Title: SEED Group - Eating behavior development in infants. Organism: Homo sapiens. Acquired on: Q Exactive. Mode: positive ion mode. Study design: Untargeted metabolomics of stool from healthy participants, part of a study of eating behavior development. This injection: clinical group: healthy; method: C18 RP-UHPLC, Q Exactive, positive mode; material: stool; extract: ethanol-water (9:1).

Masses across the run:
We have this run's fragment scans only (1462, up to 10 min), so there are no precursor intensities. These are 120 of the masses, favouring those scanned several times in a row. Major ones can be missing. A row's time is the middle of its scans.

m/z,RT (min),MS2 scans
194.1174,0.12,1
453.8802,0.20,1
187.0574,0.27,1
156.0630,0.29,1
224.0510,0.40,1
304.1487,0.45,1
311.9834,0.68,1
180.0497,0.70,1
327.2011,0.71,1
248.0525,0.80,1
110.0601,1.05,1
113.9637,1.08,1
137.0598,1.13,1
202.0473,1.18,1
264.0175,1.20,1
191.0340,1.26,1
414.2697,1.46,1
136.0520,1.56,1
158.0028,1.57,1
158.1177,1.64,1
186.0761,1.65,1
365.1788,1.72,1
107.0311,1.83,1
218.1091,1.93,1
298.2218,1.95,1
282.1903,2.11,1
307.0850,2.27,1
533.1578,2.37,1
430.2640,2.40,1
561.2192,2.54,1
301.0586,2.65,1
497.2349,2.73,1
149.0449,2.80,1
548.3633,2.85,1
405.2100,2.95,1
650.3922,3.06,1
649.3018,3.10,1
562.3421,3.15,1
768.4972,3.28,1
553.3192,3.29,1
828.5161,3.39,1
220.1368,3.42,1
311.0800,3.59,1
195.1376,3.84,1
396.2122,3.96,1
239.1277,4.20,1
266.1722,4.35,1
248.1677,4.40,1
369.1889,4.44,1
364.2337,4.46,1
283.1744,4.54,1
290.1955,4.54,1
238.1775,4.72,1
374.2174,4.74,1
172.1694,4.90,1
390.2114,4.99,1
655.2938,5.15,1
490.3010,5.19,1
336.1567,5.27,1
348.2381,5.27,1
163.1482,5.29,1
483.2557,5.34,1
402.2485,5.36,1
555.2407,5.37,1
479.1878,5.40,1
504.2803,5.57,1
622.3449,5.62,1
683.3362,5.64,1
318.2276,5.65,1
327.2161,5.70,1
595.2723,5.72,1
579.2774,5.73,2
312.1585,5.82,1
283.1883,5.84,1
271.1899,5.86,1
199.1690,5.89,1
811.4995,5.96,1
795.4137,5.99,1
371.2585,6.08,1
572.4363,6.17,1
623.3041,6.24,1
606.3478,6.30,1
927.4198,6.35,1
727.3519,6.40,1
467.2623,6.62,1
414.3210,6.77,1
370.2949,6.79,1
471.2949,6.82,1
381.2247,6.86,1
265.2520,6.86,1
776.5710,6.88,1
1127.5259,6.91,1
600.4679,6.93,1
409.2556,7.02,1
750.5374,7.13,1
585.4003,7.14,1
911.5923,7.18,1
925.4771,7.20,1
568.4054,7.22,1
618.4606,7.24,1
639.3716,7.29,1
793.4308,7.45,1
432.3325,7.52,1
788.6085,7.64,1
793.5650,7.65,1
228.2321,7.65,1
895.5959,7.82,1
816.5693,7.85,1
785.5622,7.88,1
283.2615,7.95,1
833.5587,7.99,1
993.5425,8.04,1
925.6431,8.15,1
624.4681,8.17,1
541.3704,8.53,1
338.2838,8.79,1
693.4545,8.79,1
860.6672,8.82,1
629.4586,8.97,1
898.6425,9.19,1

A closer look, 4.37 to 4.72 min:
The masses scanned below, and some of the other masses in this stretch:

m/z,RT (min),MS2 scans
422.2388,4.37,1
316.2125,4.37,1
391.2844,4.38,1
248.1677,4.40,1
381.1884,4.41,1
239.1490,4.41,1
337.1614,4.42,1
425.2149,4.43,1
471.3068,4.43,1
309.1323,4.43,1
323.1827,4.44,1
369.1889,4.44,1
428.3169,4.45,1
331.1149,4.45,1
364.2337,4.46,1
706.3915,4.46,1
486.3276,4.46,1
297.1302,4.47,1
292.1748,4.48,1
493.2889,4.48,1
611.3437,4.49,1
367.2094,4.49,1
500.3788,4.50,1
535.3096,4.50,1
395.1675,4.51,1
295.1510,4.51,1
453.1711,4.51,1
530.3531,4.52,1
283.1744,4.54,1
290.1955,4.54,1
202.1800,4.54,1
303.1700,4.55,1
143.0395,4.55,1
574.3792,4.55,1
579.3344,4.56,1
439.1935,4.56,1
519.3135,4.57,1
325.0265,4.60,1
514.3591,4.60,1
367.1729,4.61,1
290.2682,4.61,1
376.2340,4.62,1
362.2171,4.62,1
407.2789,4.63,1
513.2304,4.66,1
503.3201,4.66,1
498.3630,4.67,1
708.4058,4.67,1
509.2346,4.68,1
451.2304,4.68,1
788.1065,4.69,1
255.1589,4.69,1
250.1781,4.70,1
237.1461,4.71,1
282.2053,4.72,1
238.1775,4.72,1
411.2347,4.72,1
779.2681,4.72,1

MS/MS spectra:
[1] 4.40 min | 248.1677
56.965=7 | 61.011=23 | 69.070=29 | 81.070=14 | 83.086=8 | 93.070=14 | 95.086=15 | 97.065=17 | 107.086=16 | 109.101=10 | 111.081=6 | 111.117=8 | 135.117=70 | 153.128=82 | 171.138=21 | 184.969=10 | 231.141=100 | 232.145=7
Ion formula C12H26NO2S+; adduct and structure open.

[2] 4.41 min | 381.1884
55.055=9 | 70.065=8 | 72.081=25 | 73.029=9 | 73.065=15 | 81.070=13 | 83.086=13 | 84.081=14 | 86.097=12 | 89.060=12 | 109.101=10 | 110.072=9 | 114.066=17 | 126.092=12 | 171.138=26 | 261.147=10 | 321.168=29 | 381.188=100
Losses from the precursor: C2H4O2 to 321.168. Low-mass fragments fit 171.138 C10H19O2+, 114.066 C4H8N3O+, 84.081 C5H10N+, 73.065 C4H9O+, 72.081 C4H10N+. Often a marker: 84.081 (lysine or pipecolate immonium); isomers are possible. Formula: undetermined. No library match.

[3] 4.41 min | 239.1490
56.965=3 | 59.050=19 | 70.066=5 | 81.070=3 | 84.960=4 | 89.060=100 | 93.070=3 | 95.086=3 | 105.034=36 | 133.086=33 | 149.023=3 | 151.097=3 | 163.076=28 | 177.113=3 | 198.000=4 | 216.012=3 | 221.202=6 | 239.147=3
Likely pentaethylene glycol, OCCOCCOCCOCCOCCO or a close isomer (C10H22O6, [M+H]+). Class: Organooxygen compounds.
Chance of each structure for C10H22O6 [M+H]+: pentaethylene glycol, OCCOCCOCCOCCOCCO: 33% | something else: 67%

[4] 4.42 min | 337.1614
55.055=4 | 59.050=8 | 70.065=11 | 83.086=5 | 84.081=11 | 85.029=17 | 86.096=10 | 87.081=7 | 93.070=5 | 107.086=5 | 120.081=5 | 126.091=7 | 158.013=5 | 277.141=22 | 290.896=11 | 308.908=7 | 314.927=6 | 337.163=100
Losses from the precursor: C2H4O2 to 277.141. Low-mass fragments fit 86.096 C5H12N+, 85.029 C4H5O2+, 84.081 C5H10N+, 70.065 C4H8N+, 59.050 C3H7O+. Often a marker: 86.096 (leucine or isoleucine immonium), 84.081 (lysine or pipecolate immonium), 70.065 (proline immonium); isomers are possible. Tentative formulas, best first: C13H25N2O8+ 0.09. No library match.

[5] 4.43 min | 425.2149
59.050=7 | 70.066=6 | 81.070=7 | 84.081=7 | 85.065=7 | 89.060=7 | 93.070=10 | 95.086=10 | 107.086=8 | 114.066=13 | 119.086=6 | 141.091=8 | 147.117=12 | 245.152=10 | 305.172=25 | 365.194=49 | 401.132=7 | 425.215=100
Losses from the precursor: C2H4O2 to 365.194, C6H12O6 to 245.152. Low-mass fragments fit 147.117 C11H15+, 141.091 C8H13O2+, 107.086 C8H11+, 95.086 C7H11+, 93.070 C7H9+. Formula: undetermined. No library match.

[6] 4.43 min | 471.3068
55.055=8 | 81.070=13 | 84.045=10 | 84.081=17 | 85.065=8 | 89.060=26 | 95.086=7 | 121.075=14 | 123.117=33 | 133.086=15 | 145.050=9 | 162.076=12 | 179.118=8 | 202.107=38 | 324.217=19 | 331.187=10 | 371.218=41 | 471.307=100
Best ion formula, uncertain: C24H43N2O7+. A better scan would help confirm this.

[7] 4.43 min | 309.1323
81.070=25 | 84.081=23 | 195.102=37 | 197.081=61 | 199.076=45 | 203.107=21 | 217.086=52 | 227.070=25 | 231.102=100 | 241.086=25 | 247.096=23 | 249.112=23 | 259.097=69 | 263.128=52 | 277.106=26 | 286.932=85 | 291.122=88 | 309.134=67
Losses from the precursor: H2O to 291.122, CH4O to 277.106, CH2O2 to 263.128, C2H4O2 to 249.112. Low-mass fragments fit 84.081 C5H10N+, 81.070 C6H9+. Often a marker: 84.081 (lysine or pipecolate immonium); isomers are possible. Formula: undetermined. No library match.

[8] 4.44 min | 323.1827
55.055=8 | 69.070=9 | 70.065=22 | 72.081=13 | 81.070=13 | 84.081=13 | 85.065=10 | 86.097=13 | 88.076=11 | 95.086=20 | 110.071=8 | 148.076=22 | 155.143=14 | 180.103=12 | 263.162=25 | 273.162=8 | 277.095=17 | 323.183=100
Losses from the precursor: C2H4O2 to 263.162. Low-mass fragments fit 95.086 C7H11+, 86.097 C5H12N+, 84.081 C5H10N+, 72.081 C4H10N+, 70.065 C4H8N+. Often a marker: 86.097 (leucine or isoleucine immonium), 84.081 (lysine or pipecolate immonium), 70.065 (proline immonium); isomers are possible. Tentative formulas, best first: C14H23N6O3+ 0.18. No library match.

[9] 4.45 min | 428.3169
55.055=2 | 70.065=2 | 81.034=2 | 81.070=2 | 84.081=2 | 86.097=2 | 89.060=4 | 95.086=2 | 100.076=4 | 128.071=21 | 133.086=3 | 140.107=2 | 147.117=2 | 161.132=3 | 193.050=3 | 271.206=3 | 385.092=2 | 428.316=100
C27H42NO3+; most likely C27H41NO3 as [M+H]+. No structure assigned.

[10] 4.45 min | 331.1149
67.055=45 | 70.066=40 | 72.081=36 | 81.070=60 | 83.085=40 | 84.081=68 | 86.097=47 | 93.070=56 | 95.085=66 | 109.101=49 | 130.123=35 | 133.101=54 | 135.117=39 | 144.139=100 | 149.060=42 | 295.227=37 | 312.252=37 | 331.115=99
Low-mass fragments fit 109.101 C8H13+, 95.085 C7H11+, 93.070 C7H9+, 84.081 C5H10N+, 81.070 C6H9+. Often a marker: 84.081 (lysine or pipecolate immonium); isomers are possible. Formula: undetermined. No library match.

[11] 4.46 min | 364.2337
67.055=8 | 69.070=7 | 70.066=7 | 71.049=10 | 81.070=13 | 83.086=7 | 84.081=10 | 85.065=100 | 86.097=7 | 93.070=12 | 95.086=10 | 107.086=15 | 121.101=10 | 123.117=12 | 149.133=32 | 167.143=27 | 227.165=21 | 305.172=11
Best ion formula, uncertain: C17H34NO7+.

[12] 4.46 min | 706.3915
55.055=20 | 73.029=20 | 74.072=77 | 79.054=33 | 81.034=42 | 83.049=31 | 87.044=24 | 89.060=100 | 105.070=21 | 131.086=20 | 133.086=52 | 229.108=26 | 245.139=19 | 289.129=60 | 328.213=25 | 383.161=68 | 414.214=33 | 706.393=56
Low-mass fragments fit 89.060 C4H9O2+, 83.049 C5H7O+, 81.034 C5H5O+, 79.054 C6H7+, 74.072 C2H8N3+. Often a marker: 89.060 (polyethylene glycol unit); isomers are possible. Formula: undetermined. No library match.

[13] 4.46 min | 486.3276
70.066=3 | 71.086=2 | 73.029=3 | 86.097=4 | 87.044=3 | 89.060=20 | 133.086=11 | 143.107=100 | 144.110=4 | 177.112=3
Tentatively CCCCCC(=O)OCCOCCOCCOCCOCCOCCOCCOCCO (C22H44O10, [M+NH4]+).
Chance of each structure for C22H44O10 [M+NH4]+: CCCCCC(=O)OCCOCCOCCOCCOCCOCCOCCOCCO: 53% | something else: 47%

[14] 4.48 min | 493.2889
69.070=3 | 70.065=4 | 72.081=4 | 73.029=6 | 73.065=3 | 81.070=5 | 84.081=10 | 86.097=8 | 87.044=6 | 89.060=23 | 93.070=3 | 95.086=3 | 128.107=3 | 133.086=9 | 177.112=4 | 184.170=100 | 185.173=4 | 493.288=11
Best ion formula, uncertain: C24H42N2NaO7+. Another ion of the same compound would help confirm this.

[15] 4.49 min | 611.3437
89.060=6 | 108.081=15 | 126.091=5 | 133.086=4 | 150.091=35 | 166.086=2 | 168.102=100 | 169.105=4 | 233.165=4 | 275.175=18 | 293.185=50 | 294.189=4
Best ion formula, uncertain: C33H47N4O7+. Class: Tetrapyrroles and derivatives.

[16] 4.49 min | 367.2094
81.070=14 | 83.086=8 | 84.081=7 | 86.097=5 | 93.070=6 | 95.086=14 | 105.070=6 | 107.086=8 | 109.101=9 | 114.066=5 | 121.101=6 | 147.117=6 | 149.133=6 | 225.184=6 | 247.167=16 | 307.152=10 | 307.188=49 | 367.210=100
Losses from the precursor: C2H4O2 to 307.188. Low-mass fragments fit 109.101 C8H13+, 107.086 C8H11+, 95.086 C7H11+, 83.086 C6H11+, 81.070 C6H9+. Formula: undetermined. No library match.

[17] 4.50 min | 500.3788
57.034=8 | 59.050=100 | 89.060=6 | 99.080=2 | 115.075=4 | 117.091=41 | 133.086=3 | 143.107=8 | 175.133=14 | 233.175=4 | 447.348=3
Likely PPG (8), CC(O)COC(C)COC(C)COC(C)COC(C)COC(C)COC(C)COC(C)CO (C24H50O9, [M+NH4]+).
Chance of each structure for C24H50O9 [M+NH4]+: PPG (8), CC(O)COC(C)COC(C)COC(C)COC(C)COC(C)COC(C)COC(C)CO: 72% | CC(O)COC(C)COC(C)COC(C)COCC(C)OCC(C)OCC(C)OCC(C)O: 6% | something else: 22%

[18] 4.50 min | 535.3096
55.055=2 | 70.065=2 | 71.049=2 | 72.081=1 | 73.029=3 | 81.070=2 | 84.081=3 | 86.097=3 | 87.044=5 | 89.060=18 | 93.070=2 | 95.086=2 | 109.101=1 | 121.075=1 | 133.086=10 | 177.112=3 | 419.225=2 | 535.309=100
Low-mass fragments fit 89.060 C4H9O2+, 87.044 C4H7O2+, 86.097 C5H12N+, 84.081 C5H10N+, 73.029 C3H5O2+. Often a marker: 89.060 (polyethylene glycol unit), 86.097 (leucine or isoleucine immonium), 84.081 (lysine or pipecolate immonium); isomers are possible. Formula: undetermined. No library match.

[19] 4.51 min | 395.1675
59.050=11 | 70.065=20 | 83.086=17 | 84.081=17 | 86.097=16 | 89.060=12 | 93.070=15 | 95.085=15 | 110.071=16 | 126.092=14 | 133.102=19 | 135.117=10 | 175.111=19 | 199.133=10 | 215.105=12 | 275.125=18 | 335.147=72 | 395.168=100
Losses from the precursor: C2H4O2 to 335.147, C6H12O6 to 215.105. Low-mass fragments fit 110.071 C5H8N3+, 86.097 C5H12N+, 84.081 C5H10N+, 83.086 C6H11+, 70.065 C4H8N+. Often a marker: 110.071 (histidine immonium), 86.097 (leucine or isoleucine immonium), 84.081 (lysine or pipecolate immonium); isomers are possible. Tentative formulas, best first: C16H23N6O6+ 0.26. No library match.

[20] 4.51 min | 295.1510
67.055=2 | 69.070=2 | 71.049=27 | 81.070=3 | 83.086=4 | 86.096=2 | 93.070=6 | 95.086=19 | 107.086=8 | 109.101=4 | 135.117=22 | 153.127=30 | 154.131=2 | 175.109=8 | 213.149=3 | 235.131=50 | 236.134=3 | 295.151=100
Losses from the precursor: C2H4O2 to 235.131. C14H24NaO5+; most likely C14H24O5 as [M+Na]+. No structure assigned. A better scan would help confirm this.

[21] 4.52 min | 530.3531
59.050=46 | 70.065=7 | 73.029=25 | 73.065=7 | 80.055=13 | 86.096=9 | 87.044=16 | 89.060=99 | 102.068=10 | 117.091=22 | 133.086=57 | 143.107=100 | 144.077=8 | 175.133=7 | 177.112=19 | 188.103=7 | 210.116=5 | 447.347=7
C24H52NO11+; most likely C24H48O11 as [M+NH4]+. No structure assigned.
Chance of each structure for C24H48O11 [M+NH4]+: CCCCCC(=O)OCCOCCOCCOCCOCCOCCOCCOCCOCCO: 22% | something else: 78%

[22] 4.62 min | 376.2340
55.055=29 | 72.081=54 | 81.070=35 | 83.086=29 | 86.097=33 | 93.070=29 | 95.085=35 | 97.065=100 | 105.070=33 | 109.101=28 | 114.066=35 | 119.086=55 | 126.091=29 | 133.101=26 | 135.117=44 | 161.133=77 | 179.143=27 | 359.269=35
Best ion formula, uncertain: C18H34NO7+. A better scan would help confirm this.

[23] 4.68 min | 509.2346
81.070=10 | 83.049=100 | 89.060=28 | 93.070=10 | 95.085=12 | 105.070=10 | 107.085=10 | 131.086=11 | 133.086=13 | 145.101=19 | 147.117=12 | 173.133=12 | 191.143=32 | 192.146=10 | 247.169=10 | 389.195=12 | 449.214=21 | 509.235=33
Losses from the precursor: C2H4O2 to 449.214. Low-mass fragments fit 173.133 C13H17+, 145.101 C11H13+, 95.085 C7H11+, 89.060 C4H9O2+, 83.049 C5H7O+. Often a marker: 89.060 (polyethylene glycol unit); isomers are possible. Tentative formulas, best first: C21H37N2O12+ 0.34. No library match.

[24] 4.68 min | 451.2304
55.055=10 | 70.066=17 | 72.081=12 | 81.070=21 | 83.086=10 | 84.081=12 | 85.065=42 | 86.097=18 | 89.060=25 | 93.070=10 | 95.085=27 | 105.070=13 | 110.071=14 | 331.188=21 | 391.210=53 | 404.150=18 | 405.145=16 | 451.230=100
Losses from the precursor: C2H4O2 to 391.210. Low-mass fragments fit 95.085 C7H11+, 89.060 C4H9O2+, 86.097 C5H12N+, 85.065 C5H9O+, 81.070 C6H9+. Often a marker: 89.060 (polyethylene glycol unit), 86.097 (leucine or isoleucine immonium); isomers are possible. Formula: undetermined. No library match.

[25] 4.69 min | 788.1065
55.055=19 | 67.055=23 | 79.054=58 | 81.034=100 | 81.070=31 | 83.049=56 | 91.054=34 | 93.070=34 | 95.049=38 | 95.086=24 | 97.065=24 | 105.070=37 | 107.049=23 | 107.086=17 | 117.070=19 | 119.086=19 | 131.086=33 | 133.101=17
Low-mass fragments fit 105.070 C8H9+, 95.049 C6H7O+, 83.049 C5H7O+, 81.034 C5H5O+, 79.054 C6H7+. Formula: undetermined. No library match.

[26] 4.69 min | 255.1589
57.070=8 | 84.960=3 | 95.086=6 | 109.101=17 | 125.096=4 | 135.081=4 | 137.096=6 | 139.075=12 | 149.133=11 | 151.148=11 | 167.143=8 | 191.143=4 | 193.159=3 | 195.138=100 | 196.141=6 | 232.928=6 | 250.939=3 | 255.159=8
Ion formula C14H23O4+; adduct and structure open.

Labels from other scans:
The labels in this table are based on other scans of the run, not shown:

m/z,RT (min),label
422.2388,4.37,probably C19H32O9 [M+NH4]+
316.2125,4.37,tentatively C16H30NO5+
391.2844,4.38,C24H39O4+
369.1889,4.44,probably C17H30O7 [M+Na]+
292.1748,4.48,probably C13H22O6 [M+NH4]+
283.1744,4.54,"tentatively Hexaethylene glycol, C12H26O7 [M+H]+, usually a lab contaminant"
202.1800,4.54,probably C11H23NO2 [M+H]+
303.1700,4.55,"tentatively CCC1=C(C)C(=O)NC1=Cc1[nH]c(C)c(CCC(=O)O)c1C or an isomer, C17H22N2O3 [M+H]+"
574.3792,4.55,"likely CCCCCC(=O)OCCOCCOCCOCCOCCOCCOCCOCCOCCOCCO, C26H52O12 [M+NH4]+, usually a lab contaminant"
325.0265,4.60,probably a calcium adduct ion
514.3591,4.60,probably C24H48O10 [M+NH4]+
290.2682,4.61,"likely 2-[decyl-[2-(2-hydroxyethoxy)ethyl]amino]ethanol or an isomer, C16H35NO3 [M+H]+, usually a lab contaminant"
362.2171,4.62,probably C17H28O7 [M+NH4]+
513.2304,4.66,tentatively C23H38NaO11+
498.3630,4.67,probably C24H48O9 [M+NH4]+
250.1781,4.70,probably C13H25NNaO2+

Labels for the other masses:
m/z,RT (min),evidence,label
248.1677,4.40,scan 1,C12H26NO2S+
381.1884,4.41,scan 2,unassigned
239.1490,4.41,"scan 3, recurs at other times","likely pentaethylene glycol or an isomer, C10H22O6 [M+H]+, usually a lab contaminant (perhaps background, or a peak's tail)"
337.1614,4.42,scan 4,unassigned
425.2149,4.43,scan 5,unassigned
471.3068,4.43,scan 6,tentatively C24H43N2O7+
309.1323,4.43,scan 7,unassigned
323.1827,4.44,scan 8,unassigned
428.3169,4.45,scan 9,probably C27H41NO3 [M+H]+
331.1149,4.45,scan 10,unassigned
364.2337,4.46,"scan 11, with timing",probably [M+NH4]+ of the molecule that gives 369.1889 (C17H30O7)
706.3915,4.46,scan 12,unassigned
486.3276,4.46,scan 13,"tentatively CCCCCC(=O)OCCOCCOCCOCCOCCOCCOCCOCCO, C22H44O10 [M+NH4]+, usually a lab contaminant"
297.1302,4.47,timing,probably [M+Na]+ of the molecule that gives 292.1748 (C13H22O6)
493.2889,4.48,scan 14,tentatively C24H42N2NaO7+
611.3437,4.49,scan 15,tentatively C33H47N4O7+
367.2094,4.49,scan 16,unassigned
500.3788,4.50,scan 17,"likely PPG (8), C24H50O9 [M+NH4]+, usually a lab contaminant"
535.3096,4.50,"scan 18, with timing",probably [M+Na]+ of the molecule that gives 530.3531 (C24H48O11)
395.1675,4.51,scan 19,unassigned
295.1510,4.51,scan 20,probably C14H24O5 [M+Na]+
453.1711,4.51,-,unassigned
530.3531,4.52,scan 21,probably C24H48O11 [M+NH4]+
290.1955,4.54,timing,probably [M+NH4]+ of the molecule that gives 295.1510 (C14H24O5)
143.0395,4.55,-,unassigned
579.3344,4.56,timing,"probably [M+Na]+ of the molecule that gives 574.3792 (likely CCCCCC(=O)OCCOCCOCCOCCOCCOCCOCCOCCOCCOCCO), usually a lab contaminant"
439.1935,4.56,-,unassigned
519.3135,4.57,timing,probably [M+Na]+ of the molecule that gives 514.3591 (C24H48O10)
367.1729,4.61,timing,probably [M+Na]+ of the molecule that gives 362.2171 (C17H28O7)
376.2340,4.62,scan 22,tentatively C18H34NO7+
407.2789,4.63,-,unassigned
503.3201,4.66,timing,probably [M+Na]+ of the molecule that gives 498.3630 (C24H48O9)
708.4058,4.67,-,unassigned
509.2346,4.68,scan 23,unassigned
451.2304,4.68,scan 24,unassigned
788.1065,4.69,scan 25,unassigned
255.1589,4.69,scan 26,C14H23O4+
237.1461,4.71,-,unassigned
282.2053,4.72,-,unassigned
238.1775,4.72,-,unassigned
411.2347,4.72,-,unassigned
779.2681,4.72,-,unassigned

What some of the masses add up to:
- At 4.44 min, 2 masses probably come from one molecule, C17H30O7: 369.1889 [M+Na]+ and 364.2337 [M+NH4]+.
- At 4.48 min, 2 masses probably come from one molecule, C13H22O6: 292.1748 [M+NH4]+ and 297.1302 [M+Na]+.
- At 4.51 min, 2 masses probably come from one molecule, C14H24O5: 295.1510 [M+Na]+ and 290.1955 [M+NH4]+.
- At 4.52 min, 2 masses probably come from one molecule, C24H48O11: 530.3531 [M+NH4]+ and 535.3096 [M+Na]+.
- At 4.55 min, 2 masses probably come from one molecule, likely CCCCCC(=O)OCCOCCOCCOCCOCCOCCOCCOCCOCCOCCO (C26H52O12), usually a lab contaminant: 574.3792 [M+NH4]+ and 579.3344 [M+Na]+.
- At 4.60 min, 2 masses probably come from one molecule, C24H48O10: 514.3591 [M+NH4]+ and 519.3135 [M+Na]+.
- At 4.62 min, 2 masses probably come from one molecule, C17H28O7: 362.2171 [M+NH4]+ and 367.1729 [M+Na]+.
- At 4.67 min, 2 masses probably come from one molecule, C24H48O9: 498.3630 [M+NH4]+ and 503.3201 [M+Na]+.